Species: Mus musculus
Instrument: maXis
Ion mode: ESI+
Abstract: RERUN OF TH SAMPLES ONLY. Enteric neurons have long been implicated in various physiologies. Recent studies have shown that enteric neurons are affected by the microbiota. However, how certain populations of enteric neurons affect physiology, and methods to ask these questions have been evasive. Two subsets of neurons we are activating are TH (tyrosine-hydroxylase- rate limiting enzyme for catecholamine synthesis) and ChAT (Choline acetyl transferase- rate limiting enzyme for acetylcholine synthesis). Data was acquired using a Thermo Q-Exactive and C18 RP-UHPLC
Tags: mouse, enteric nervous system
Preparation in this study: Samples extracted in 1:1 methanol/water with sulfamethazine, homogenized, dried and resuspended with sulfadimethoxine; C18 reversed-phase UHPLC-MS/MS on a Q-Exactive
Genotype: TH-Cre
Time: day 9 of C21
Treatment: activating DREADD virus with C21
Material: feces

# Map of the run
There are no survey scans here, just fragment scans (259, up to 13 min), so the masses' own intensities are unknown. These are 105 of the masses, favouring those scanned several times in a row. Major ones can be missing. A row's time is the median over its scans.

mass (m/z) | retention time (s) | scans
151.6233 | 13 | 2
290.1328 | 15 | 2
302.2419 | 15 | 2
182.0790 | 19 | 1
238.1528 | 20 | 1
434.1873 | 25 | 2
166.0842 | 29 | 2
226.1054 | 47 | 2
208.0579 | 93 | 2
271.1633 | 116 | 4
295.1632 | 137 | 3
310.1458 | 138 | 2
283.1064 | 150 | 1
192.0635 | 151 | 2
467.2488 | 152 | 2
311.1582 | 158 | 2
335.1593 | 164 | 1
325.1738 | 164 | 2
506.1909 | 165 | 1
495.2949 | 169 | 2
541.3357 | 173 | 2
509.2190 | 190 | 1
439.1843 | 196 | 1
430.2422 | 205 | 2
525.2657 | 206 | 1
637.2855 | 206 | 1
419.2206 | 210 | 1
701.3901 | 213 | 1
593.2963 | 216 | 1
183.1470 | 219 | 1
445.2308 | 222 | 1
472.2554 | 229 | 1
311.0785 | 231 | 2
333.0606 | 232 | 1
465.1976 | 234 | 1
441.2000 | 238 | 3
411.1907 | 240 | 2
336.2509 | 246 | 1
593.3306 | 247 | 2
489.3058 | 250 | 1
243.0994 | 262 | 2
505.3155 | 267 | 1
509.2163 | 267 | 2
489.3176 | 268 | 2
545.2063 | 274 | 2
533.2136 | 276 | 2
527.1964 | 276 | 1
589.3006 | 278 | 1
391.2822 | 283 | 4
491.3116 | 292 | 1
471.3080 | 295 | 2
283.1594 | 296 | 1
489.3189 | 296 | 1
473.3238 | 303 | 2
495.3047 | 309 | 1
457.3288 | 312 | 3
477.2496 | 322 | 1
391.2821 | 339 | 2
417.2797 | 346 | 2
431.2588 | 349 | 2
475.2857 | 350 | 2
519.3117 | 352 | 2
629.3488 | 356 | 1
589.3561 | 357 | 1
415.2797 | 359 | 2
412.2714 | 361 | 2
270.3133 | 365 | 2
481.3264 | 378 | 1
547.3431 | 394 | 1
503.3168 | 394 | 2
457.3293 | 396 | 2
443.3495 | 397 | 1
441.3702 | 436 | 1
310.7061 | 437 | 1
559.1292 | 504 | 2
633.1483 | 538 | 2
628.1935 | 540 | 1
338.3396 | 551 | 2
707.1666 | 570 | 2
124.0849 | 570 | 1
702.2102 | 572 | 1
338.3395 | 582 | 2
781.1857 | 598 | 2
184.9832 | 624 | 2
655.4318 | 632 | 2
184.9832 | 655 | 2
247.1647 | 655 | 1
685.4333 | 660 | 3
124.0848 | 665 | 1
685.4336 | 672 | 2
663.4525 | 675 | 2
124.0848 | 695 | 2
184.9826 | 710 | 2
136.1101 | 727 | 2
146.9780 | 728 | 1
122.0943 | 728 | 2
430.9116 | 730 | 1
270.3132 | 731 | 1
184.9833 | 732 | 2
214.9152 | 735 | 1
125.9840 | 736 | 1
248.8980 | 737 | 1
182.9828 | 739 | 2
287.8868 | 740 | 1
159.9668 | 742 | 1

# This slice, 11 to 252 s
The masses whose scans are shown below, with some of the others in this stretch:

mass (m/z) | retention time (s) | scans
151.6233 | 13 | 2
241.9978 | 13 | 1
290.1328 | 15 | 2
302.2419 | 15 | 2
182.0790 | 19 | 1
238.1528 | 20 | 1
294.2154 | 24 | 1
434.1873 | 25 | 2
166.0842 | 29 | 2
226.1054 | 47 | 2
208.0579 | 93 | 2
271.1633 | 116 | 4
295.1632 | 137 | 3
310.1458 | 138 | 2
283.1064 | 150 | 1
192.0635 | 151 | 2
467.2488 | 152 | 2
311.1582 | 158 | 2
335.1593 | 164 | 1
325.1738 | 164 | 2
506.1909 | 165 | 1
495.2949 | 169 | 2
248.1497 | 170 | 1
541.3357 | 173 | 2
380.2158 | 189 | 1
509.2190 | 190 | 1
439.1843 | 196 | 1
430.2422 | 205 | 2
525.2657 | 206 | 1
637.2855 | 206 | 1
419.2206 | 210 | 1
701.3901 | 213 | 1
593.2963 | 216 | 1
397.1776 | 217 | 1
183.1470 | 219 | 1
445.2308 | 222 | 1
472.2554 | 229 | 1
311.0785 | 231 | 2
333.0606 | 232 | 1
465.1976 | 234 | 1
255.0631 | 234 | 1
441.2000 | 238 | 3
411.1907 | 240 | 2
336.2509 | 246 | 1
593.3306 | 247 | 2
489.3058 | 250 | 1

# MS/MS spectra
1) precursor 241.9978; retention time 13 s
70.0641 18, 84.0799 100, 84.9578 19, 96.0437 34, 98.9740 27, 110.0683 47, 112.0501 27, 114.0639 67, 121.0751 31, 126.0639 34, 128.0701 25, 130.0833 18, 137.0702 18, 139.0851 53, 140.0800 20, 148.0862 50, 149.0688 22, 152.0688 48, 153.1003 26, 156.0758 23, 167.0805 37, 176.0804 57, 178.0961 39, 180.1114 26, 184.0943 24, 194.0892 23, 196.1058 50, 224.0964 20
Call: No annotation.

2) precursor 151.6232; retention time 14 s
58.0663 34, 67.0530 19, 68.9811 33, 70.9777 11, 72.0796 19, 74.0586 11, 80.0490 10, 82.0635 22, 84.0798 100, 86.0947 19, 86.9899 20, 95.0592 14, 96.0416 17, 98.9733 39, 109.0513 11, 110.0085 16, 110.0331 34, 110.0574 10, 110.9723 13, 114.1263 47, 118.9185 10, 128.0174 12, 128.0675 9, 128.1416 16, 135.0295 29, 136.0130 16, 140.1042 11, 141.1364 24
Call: Unknown.

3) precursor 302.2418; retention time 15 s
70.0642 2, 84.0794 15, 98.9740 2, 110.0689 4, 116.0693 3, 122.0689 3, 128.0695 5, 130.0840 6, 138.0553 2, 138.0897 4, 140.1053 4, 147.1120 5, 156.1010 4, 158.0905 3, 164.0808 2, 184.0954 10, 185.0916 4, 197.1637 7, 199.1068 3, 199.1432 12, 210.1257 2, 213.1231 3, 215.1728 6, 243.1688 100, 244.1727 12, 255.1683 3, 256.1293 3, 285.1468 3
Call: Ion formula probably C15H32N3O3+. (p = 0.64).
Peaks: 84.0794: C5H10N+ | 128.0695: C6H10NO2+ | 130.0840: C6H12NO2+ | 138.0897: C8H12NO+ | 140.1053: C8H14NO+ | 147.1120: C6H15N2O2+ | 156.1010: C8H14NO2+ | 197.1637: C11H21N2O+ | 215.1728: C11H23N2O2+ | 243.1688: C12H23N2O3+

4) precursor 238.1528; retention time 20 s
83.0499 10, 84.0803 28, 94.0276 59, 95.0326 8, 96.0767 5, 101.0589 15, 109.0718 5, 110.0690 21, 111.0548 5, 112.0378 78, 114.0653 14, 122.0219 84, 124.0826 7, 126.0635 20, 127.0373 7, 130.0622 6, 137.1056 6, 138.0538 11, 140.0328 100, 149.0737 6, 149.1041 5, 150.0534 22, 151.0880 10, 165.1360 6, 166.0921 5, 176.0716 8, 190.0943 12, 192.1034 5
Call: Low-mass fragments fit 138.0538 C7H8NO2+, 137.1056 C8H13N2+, 112.0378 C5H6NO2+, 101.0589 C5H9O2+, 84.0803 C5H10N+.

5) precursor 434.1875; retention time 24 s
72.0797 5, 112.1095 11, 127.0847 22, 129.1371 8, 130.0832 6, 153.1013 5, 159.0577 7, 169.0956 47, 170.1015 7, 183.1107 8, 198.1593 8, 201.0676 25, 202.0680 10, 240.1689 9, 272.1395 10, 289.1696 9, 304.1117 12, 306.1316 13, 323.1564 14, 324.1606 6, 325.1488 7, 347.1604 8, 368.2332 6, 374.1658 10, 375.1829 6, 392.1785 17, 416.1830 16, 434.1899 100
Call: Neutral losses: C2H4O2 to 374.1658. Low-mass fragments fit 169.0956 C8H13N2O2+, 153.1013 C8H13N2O+, 129.1371 C7H17N2+, 72.0797 C4H10N+.

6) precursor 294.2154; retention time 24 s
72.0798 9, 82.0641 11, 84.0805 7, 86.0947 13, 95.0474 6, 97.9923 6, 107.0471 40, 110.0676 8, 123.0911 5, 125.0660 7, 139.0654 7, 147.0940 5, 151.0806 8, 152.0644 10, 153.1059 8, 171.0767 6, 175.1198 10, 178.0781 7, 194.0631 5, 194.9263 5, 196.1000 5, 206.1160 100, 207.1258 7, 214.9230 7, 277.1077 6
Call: Likely formula C16H27N3O2 ([M+H]+, ion C16H28N3O2+). (p = 0.75).
Peaks: 72.0798: C4H10N+ | 82.0641: C5H8N+ | 84.0805: C5H10N+ | 86.0947: C5H12N+ | 95.0474: C6H7O+ | 123.0911: C7H11N2+ | 206.1160: C12H16NO2+

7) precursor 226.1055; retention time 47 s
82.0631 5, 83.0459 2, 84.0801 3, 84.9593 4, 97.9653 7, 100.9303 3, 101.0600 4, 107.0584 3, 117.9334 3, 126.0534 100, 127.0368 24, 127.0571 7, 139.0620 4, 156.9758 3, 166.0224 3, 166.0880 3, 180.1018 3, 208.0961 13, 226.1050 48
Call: Ion formula probably C11H16NO4+. This scan alone may not settle the call. (p = 0.75).
Peaks: 126.0534: C6H8NO2+ | 127.0368: C6H7O3+ | 226.1050: precursor

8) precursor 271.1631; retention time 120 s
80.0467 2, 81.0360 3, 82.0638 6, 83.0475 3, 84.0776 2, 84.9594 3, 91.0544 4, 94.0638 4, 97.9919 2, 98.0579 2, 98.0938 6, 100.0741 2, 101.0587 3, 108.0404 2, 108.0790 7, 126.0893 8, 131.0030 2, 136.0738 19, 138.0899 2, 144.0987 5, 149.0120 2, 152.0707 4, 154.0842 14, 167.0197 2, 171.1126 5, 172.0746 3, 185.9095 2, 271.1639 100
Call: Likely formula C13H22N2O4 ([M+H]+, ion C13H23N2O4+). (p = 0.76).
Peaks: 82.0638: C5H8N+ | 83.0475: C5H7O+ | 94.0638: C6H8N+ | 100.0741: C5H10NO+ | 101.0587: C5H9O2+ | 108.0790: C7H10N+ | 126.0893: C7H12NO+ | 136.0738: C8H10NO+ | 138.0899: C8H12NO+ | 154.0842: C8H12NO2+ | 172.0746: C11H10NO+ | 271.1639: precursor
Chance of each structure for C13H22N2O4 [M+H]+: O=C(O)CCCCN=CCC=NCCCCC(=O)O (in silico), p=10% | other, p=90%

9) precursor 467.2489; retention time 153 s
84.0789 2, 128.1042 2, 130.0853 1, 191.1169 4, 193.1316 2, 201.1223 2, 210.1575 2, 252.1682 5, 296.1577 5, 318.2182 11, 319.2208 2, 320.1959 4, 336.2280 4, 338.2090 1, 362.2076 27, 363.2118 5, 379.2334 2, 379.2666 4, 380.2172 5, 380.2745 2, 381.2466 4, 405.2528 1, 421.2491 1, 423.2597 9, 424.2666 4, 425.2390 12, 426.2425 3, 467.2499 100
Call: Tentative formulas, best first: C27H35N2O5+, score 0.15. Neutral losses: C3H2O3 to 381.2466. Low-mass fragments fit 130.0853 C6H12NO2+.

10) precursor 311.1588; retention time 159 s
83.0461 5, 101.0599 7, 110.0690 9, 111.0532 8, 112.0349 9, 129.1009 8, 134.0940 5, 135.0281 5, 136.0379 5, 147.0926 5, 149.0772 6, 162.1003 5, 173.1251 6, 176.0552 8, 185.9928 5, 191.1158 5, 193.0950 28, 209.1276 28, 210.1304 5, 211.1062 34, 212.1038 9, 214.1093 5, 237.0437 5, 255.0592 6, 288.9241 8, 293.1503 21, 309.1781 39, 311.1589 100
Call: Low-mass fragments fit 162.1003 C9H12N3+, 129.1009 C6H13N2O+.

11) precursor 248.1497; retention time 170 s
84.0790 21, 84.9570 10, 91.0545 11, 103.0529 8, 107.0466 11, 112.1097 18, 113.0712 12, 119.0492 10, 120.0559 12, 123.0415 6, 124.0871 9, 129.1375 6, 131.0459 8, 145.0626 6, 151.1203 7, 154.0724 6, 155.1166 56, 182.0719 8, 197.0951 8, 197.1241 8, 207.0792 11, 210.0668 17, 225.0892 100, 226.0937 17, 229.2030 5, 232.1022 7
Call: Low-mass fragments fit 155.1166 C8H15N2O+, 129.1375 C7H17N2+.

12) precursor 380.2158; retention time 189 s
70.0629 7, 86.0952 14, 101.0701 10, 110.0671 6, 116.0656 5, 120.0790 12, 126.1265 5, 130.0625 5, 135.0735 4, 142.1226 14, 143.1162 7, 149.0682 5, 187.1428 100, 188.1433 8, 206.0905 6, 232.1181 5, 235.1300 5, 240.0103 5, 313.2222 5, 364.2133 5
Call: Tentatively Thr-Ile-Phe, CCC(C)C(NC(=O)C(N)C(C)O)C(=O)NC(Cc1ccccc1)C(=O)O or a related isomer (C19H29N3O5, [M+H]+). (p = 0.52). Likely class: Polypeptides.
Peaks: 86.0952: C5H12N+ | 101.0701: C4H9N2O+ | 120.0790: C8H10N+ | 126.1265: C8H16N+ | 143.1162: C7H15N2O+ | 187.1428: C9H19N2O2+ | 206.0905: C10H12N3O2+ | 235.1300: C14H19O3+
Chance of each structure for C19H29N3O5 [M+H]+: Thr-Ile-Phe, CCC(C)C(NC(=O)C(N)C(C)O)C(=O)NC(Cc1ccccc1)C(=O)O, p=44% | Thr-Leu-Phe, CC(C)CC(NC(=O)C(N)C(C)O)C(=O)NC(Cc1ccccc1)C(=O)O, p=7% | other, p=49%

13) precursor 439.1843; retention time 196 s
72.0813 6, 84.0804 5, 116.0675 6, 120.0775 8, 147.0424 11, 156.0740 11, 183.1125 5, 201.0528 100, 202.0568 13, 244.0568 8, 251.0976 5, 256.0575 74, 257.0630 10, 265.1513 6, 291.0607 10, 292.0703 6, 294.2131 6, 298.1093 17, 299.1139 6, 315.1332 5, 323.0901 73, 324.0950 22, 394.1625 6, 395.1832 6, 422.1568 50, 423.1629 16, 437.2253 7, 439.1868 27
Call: Likely formula C24H26N2O6 ([M+H]+, ion C24H27N2O6+). (p = 0.84).
Peaks: 84.0804: C5H10N+ | 147.0424: C9H7O2+ | 201.0528: C12H9O3+ | 244.0568: C13H10NO4+ | 256.0575: C14H10NO4+ | 265.1513: C14H21N2O3+ | 315.1332: C22H19O2+ | 323.0901: C22H13NO2+• | 394.1625: C23H24NO5+ | 422.1568: C24H24NO6+ | 439.1868: precursor

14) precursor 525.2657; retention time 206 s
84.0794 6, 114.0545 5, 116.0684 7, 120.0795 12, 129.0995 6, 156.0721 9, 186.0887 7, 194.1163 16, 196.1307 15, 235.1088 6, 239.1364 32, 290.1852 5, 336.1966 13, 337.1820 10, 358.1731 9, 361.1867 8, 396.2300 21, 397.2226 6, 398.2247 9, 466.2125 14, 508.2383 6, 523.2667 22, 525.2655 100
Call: Neutral losses: NH3 to 508.2383. Low-mass fragments fit 120.0795 C8H10N+, 114.0545 C5H8NO2+, 84.0794 C5H10N+.

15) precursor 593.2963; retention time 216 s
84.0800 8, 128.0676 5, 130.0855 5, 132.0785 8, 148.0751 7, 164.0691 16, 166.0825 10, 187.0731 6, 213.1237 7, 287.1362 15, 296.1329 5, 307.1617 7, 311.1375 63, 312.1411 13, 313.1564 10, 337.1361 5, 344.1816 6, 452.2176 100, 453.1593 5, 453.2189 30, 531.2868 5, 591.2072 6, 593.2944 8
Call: Likely formula C32H40N4O7 ([M+H]+, ion C32H41N4O7+). (p = 0.84).
Peaks: 84.0800: C5H10N+ | 130.0855: C6H12NO2+ | 132.0785: C9H10N+ | 148.0751: C9H10NO+ | 164.0691: C9H10NO2+ | 187.0731: C12H11O2+ | 287.1362: C16H19N2O3+ | 307.1617: C16H23N2O4+ | 311.1375: C18H19N2O3+ | 313.1564: C23H21O+ | 337.1361: C16H21N2O6+ | 344.1816: C20H26NO4+ | 452.2176: C30H30NO3+ | 453.1593: C24H25N2O7+ | 593.2944: precursor

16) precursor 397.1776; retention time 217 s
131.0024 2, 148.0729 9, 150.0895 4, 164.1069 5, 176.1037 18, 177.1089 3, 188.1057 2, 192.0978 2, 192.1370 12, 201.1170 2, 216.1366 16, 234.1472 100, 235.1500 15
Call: Ion formula probably C19H29N2O5S+. (p = 0.56).
Peaks: 150.0895: C9H12NO+ | 192.1370: C12H18NO+ | 216.1366: C14H18NO+ | 234.1472: C14H20NO2+

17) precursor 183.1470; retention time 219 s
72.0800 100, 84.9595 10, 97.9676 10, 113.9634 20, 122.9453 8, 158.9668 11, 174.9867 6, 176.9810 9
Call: Ion formula probably C10H19N2O+. (p = 0.84).
Peaks: 72.0800: C4H10N+

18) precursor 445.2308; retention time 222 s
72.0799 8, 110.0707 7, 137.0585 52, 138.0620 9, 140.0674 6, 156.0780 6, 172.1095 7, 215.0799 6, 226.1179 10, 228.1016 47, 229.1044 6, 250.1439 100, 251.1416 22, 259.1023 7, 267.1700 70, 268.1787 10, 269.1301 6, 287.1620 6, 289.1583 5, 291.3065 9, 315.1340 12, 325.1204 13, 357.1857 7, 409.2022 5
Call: Tentatively JBIR-94, COc1cc(CCC(=O)NCCCCNC(=O)CCc2ccc(O)c(OC)c2)ccc1O (C24H32N2O6, [M+H]+). (p = 0.61).
Peaks: 72.0799: C4H10N+ | 137.0585: C8H9O2+ | 172.1095: C12H14N+ | 215.0799: C12H11N2O2+ | 250.1439: C17H18N2+• | 251.1416: C18H19O+ | 268.1787: C19H24O+• | 269.1301: C21H17+ | 287.1620: C18H23O3+ | 315.1340: C22H19O2+
Chance of each structure for C24H32N2O6 [M+H]+: JBIR-94, COc1cc(CCC(=O)NCCCCNC(=O)CCc2ccc(O)c(OC)c2)ccc1O, p=61% | other, p=39%

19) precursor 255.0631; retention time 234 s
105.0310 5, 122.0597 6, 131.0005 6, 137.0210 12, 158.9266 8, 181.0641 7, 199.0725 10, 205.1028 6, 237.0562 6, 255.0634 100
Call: Likely formula C15H10O4 ([M+H]+, ion C15H11O4+).

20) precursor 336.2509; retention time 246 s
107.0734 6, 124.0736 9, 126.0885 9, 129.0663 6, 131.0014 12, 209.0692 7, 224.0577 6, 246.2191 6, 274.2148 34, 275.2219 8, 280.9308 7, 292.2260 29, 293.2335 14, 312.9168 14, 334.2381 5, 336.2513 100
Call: Ion formula probably C20H34NO3+.

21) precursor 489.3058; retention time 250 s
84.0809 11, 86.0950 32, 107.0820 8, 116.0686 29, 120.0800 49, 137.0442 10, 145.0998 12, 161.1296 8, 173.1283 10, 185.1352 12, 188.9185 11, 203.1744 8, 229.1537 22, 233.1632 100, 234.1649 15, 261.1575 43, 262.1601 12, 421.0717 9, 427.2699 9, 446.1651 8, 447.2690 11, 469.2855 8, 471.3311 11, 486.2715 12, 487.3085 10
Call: Ion formula probably C26H41N4O5+. (p = 0.56).
Peaks: 84.0809: C5H10N+ | 86.0950: C5H12N+ | 116.0686: C5H10NO2+ | 120.0800: C8H10N+ | 137.0442: C5H5N4O+ | 145.0998: C11H13+ | 203.1744: C10H23N2O2+ | 233.1632: C14H21N2O+ | 261.1575: C15H21N2O2+ | 447.2690: C24H37N3O5+•

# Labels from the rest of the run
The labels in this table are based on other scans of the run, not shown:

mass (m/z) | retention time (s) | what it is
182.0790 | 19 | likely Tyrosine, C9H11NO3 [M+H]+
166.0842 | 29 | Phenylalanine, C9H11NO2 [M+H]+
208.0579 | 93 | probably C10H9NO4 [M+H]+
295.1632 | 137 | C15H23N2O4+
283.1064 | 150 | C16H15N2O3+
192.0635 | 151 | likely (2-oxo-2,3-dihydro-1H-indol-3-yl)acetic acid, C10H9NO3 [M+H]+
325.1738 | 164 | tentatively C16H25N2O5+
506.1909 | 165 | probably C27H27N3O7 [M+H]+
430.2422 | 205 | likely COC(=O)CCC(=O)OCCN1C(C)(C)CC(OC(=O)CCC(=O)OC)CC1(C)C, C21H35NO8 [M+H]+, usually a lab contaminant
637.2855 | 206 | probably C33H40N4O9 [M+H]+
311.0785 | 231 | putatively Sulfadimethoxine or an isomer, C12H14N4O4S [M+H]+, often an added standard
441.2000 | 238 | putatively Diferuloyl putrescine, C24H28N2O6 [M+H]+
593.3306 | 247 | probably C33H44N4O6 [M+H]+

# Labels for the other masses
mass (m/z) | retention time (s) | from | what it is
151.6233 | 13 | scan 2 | not assigned
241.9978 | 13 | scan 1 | not assigned
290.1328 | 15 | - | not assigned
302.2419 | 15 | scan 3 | tentatively C15H32N3O3+
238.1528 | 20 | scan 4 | not assigned
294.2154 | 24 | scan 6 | probably C16H27N3O2 [M+H]+
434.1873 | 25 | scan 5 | not assigned
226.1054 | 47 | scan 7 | tentatively C11H16NO4+
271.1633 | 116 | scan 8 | probably C13H22N2O4 [M+H]+
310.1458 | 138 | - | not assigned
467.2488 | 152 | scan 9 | not assigned
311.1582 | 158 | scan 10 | not assigned
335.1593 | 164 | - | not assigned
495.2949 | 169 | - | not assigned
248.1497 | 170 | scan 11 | not assigned
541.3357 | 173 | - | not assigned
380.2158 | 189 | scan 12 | tentatively Thr-Ile-Phe or an isomer, C19H29N3O5 [M+H]+
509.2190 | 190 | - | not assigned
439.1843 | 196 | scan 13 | probably C24H26N2O6 [M+H]+
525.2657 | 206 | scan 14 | not assigned
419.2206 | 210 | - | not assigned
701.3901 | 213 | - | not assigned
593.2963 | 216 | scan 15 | probably C32H40N4O7 [M+H]+
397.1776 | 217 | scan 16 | tentatively C19H29N2O5S+
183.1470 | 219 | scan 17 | tentatively C10H19N2O+
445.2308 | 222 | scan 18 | tentatively JBIR-94, C24H32N2O6 [M+H]+
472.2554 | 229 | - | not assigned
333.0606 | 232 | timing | probably [M+Na]+ of the molecule that gives 311.0785 (putatively Sulfadimethoxine or an isomer), often an added standard
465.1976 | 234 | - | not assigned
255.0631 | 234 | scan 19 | probably C15H10O4 [M+H]+
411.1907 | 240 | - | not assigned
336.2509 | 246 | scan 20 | tentatively C20H34NO3+
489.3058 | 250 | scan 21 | tentatively C26H41N4O5+

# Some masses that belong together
- At 231 s, 2 masses probably come from one molecule, putatively Sulfadimethoxine or an isomer (C12H14N4O4S), often an added standard: 311.0785 [M+H]+ and 333.0606 [M+Na]+.